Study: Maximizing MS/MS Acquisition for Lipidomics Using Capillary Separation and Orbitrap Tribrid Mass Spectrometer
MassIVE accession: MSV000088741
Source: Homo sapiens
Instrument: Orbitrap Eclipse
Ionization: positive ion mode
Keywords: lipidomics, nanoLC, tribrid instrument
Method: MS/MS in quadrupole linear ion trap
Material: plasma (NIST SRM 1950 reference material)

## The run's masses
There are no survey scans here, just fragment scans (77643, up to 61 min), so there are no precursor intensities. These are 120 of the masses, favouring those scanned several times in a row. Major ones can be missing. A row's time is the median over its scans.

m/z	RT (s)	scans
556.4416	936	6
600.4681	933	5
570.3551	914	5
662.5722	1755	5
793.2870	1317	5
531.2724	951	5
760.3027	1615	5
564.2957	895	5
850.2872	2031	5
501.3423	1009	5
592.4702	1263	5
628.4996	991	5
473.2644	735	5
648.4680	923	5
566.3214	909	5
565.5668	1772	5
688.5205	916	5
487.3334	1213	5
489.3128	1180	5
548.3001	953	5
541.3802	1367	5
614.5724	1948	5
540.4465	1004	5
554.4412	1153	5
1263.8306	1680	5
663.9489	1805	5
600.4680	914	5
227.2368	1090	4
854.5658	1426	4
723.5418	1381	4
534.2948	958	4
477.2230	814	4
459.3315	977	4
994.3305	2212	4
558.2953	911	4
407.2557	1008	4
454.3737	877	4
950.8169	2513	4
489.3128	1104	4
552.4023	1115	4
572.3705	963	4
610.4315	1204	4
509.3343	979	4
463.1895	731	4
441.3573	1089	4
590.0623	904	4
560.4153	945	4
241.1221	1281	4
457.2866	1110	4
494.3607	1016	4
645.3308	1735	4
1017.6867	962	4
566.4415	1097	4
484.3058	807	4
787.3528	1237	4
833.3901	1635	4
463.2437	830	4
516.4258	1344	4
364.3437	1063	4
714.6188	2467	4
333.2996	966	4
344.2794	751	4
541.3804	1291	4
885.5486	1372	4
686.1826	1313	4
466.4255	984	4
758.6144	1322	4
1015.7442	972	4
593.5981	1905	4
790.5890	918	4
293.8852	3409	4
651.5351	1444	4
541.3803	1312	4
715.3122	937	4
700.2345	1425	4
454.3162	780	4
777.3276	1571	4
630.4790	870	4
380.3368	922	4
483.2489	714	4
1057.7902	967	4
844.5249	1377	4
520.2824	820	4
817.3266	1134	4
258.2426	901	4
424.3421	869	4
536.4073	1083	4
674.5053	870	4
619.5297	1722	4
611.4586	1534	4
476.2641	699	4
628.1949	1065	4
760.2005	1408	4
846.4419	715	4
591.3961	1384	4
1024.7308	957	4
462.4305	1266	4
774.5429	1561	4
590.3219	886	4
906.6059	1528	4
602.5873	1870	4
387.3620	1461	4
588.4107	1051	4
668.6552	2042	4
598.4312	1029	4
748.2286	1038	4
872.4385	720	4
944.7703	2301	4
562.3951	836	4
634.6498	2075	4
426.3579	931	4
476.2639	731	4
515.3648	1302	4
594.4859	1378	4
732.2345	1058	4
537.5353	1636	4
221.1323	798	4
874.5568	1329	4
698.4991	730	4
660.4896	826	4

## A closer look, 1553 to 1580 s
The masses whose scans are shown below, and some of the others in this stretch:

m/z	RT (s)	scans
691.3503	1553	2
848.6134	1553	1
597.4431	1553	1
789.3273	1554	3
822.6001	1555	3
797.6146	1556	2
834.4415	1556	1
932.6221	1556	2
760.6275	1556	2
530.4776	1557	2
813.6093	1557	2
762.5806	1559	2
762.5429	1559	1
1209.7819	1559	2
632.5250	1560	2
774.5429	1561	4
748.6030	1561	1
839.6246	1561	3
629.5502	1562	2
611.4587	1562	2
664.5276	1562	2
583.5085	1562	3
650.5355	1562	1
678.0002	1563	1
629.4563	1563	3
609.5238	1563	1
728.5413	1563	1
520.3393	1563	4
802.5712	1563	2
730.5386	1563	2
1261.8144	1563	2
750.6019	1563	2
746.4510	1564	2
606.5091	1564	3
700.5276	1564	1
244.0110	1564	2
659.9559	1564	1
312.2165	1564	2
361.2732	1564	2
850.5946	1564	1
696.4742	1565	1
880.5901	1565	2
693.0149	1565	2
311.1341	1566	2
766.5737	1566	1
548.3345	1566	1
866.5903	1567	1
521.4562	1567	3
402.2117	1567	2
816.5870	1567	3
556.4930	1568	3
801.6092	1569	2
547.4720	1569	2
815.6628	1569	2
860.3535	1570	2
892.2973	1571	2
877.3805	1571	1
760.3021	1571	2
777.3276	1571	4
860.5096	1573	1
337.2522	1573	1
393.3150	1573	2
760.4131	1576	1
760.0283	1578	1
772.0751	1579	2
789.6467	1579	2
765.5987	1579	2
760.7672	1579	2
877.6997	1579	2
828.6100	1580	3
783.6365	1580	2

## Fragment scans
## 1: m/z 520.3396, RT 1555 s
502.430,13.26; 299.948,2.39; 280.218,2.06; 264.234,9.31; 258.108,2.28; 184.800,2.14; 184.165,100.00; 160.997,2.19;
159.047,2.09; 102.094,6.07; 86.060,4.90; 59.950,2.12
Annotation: The ion is C26H51NO7P+. This scan alone may not settle the call. Much of the strong signal is not assigned to this ion.

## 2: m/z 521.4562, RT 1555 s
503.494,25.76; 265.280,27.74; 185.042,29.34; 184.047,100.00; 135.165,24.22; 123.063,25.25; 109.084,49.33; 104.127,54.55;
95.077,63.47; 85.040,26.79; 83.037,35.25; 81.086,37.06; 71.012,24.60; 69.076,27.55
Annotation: The ion is C33H61O4+. This scan alone may not settle the call.

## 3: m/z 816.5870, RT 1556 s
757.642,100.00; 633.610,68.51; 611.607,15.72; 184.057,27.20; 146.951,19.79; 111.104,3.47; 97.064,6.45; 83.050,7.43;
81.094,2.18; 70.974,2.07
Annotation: The ion is C46H84NNaO7P+. This scan alone may not settle the call.

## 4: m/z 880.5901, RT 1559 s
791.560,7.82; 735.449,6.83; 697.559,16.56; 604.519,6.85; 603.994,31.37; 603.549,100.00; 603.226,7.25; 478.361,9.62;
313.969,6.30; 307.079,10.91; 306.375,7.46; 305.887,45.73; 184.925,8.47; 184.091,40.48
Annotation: Tentatively the lipid PI 36:2 (C45H83O13P, [M+NH4]+). Estimated probability 0.57.
Peak formulas, by exact mass: m/z 791.560 C39H84O13P+ loss of C6H3N; m/z 697.559 C41H77O8+ loss of C4H10NO5P; m/z 603.549 C43H71O+; m/z 307.079 C8H20O10P+

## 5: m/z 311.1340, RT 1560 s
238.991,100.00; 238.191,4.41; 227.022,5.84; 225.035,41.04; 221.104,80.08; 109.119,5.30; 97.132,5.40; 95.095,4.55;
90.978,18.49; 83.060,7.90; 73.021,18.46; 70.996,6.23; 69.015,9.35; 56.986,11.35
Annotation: Likely siloxane background ion. This scan alone may not settle the call. Estimated probability 0.93.

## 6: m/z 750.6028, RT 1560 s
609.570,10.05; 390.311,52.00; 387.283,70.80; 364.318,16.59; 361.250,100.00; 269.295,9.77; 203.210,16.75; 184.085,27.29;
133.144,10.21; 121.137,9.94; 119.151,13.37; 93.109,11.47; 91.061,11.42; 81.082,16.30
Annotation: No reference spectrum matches. No formula scored well.

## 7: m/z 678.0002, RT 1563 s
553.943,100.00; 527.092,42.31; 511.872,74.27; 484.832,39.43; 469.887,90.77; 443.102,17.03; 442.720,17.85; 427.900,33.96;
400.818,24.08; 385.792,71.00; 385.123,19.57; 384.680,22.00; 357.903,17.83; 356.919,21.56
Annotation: Likely inorganic or metal-containing ion. Estimated probability 0.65.

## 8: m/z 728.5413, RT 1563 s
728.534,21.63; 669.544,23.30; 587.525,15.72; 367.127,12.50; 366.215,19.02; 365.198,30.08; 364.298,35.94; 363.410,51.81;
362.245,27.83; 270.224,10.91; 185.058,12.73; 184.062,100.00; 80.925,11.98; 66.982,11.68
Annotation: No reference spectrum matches. No formula scored well.

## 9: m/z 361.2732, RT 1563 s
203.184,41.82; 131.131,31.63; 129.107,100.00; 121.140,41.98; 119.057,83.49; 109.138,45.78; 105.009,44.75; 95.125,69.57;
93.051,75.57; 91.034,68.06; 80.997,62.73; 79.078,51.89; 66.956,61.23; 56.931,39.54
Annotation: Ion formula probably C23H37O3+. This scan alone may not settle the call. Much of the strong signal is not assigned to this ion.

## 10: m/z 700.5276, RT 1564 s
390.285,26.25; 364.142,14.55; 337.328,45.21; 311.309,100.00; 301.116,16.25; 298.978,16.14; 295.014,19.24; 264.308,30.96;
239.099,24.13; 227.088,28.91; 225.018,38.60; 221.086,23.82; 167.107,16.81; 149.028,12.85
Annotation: Ion formula probably C39H75NO7P+. This scan alone may not settle the call. Much of the strong signal is not assigned to this ion.

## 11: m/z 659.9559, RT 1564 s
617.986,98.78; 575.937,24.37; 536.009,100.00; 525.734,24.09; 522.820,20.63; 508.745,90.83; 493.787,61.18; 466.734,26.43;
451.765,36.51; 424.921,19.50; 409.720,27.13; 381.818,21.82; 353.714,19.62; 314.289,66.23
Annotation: Likely inorganic or metal-containing ion. Estimated probability 0.65.

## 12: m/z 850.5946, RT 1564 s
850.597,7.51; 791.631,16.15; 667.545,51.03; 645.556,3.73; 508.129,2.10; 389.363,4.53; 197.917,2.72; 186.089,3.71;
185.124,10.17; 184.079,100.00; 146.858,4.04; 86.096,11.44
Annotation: Ion formula probably C46H86NNaO9P+. This scan alone may not settle the call.

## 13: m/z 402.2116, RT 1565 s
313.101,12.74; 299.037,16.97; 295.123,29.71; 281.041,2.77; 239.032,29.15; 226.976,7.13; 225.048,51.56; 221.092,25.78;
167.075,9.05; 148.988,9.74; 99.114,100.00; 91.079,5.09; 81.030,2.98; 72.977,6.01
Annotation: Likely siloxane background ion. This scan alone may not settle the call. Estimated probability 0.93.

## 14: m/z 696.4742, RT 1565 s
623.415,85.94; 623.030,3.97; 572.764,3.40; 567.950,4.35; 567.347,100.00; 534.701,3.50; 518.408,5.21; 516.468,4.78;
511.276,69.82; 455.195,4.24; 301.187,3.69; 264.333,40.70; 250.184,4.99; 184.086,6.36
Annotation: Ion formula probably C37H72KNO6P+. Another ion of the same compound would help confirm this.

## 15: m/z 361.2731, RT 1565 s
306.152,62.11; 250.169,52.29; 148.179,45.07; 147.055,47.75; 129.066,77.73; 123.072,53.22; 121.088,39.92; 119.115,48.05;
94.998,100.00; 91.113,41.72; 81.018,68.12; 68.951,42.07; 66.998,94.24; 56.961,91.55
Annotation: Ion formula probably C23H37O3+. This scan alone may not settle the call. Much of the strong signal is not assigned to this ion.

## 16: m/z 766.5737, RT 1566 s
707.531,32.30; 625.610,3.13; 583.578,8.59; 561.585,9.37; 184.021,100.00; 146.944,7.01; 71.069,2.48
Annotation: Ion formula probably C44H81NO7P+. Much of the strong signal is not assigned to this ion.

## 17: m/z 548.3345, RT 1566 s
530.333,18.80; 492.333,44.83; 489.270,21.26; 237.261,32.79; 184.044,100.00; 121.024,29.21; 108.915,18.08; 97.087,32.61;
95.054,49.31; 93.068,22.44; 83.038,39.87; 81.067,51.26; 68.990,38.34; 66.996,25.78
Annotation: Ion formula probably C27H51NO8P+.

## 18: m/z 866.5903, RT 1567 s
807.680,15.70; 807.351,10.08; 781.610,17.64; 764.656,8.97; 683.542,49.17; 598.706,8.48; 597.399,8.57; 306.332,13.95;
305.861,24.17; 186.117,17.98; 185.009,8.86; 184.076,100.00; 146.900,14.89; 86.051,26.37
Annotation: Ion formula probably C48H85NO10P+.

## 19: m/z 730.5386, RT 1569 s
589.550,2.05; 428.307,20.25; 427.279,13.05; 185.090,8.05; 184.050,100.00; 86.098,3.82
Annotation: The ion is C40H77NO8P+. This scan alone may not settle the call.

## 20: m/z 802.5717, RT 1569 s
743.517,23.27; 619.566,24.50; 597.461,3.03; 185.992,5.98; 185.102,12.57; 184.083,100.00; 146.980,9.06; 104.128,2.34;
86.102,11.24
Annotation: Ion formula probably C45H82NNaO7P+. This scan alone may not settle the call.

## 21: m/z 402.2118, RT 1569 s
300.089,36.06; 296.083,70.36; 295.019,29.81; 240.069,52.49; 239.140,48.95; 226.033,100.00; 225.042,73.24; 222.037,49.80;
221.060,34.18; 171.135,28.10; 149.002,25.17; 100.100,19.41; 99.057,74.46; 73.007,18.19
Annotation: Likely siloxane background ion. This scan alone may not settle the call. Estimated probability 0.93.

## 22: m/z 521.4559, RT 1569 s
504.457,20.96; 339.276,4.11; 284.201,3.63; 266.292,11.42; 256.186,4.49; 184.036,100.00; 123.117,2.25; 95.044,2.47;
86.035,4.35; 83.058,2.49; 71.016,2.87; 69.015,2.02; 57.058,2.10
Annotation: The ion is C33H61O4+. This scan alone may not settle the call. Much of the strong signal is not assigned to this ion.

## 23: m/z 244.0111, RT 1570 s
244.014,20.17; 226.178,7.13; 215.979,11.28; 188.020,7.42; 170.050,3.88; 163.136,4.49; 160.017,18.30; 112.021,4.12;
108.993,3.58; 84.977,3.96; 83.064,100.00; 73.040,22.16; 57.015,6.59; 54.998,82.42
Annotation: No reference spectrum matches. No formula scored well. Neutral losses: C2H4 to 215.979.

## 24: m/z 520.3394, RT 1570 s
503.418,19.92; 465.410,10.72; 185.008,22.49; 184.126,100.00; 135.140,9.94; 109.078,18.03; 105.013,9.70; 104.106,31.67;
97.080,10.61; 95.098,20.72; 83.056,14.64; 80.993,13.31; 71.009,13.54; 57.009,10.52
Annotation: Ion formula probably C26H51NO7P+.

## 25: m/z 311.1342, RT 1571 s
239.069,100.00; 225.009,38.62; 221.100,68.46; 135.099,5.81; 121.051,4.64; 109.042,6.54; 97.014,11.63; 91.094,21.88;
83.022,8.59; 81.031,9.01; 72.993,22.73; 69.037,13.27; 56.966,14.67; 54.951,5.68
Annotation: Likely siloxane background ion. This scan alone may not settle the call. Estimated probability 0.93.

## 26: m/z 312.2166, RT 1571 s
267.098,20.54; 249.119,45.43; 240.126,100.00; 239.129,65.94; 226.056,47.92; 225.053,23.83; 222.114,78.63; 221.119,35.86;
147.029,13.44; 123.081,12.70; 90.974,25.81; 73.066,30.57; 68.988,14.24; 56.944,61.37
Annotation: Ion formula probably C17H30NO4+. Much of the strong signal is not assigned to this ion.

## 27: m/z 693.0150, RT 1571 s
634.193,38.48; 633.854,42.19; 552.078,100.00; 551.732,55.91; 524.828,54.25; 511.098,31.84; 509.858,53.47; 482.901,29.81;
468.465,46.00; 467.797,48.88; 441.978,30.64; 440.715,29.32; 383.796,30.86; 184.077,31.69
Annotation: Likely inorganic or metal-containing ion. Estimated probability 0.65.

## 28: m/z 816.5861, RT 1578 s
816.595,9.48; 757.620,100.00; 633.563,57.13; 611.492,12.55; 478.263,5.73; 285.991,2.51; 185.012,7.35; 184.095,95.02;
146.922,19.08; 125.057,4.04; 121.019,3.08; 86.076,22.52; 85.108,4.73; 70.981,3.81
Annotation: Ion formula probably C46H84NNaO7P+. This scan alone may not settle the call.

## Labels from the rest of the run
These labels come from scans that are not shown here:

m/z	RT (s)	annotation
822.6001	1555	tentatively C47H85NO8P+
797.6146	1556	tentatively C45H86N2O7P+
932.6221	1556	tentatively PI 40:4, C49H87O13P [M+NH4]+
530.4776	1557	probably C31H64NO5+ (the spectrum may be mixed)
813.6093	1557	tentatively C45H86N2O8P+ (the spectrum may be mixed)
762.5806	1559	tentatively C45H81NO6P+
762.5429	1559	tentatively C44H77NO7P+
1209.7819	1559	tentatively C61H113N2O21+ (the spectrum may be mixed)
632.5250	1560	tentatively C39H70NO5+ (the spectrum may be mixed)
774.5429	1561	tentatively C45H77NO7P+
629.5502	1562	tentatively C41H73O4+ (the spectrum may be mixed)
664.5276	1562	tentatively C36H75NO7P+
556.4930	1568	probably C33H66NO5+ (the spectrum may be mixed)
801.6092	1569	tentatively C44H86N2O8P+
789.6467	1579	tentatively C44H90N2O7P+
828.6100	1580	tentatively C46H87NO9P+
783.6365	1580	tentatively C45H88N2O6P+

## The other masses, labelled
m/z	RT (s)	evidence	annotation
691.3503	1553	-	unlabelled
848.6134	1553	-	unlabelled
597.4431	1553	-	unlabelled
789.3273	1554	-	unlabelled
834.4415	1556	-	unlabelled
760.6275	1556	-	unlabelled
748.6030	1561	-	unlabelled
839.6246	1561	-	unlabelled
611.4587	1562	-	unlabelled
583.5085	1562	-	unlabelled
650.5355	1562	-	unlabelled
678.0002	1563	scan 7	probably an inorganic or metal-containing ion
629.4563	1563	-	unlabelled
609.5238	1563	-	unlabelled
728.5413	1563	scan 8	unlabelled
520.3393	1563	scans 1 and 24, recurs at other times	probably C26H51NO7P+ (the spectrum may be mixed) (perhaps background, or a peak's tail)
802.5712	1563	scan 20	tentatively C45H82NNaO7P+
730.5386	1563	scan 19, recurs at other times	probably C40H77NO8P+ (perhaps background, or a peak's tail)
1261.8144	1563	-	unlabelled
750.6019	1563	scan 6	unlabelled
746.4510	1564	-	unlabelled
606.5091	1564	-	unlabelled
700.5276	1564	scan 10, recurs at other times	tentatively C39H75NO7P+ (the spectrum may be mixed) (perhaps background, or a peak's tail)
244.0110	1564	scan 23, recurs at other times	unlabelled (perhaps background, or a peak's tail)
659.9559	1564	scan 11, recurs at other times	probably an inorganic or metal-containing ion (perhaps background, or a peak's tail)
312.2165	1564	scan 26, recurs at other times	tentatively C17H30NO4+ (the spectrum may be mixed) (perhaps background, or a peak's tail)
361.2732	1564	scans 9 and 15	tentatively C23H37O3+ (the spectrum may be mixed)
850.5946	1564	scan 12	tentatively C46H86NNaO9P+
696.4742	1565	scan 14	tentatively C37H72KNO6P+
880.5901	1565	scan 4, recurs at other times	tentatively PI 36:2, C45H83O13P [M+NH4]+ (perhaps background, or a peak's tail)
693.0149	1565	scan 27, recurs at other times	probably an inorganic or metal-containing ion (perhaps background, or a peak's tail)
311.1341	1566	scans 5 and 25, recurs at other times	probably a siloxane background ion (perhaps background, or a peak's tail)
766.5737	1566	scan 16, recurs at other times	tentatively C44H81NO7P+ (the spectrum may be mixed) (perhaps background, or a peak's tail)
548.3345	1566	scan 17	tentatively C27H51NO8P+
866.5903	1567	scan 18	tentatively C48H85NO10P+
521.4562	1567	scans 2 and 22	probably C33H61O4+
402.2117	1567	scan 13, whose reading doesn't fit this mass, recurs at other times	unlabelled (perhaps background, or a peak's tail)
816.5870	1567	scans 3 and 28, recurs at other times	probably C46H84NNaO7P+ (perhaps background, or a peak's tail)
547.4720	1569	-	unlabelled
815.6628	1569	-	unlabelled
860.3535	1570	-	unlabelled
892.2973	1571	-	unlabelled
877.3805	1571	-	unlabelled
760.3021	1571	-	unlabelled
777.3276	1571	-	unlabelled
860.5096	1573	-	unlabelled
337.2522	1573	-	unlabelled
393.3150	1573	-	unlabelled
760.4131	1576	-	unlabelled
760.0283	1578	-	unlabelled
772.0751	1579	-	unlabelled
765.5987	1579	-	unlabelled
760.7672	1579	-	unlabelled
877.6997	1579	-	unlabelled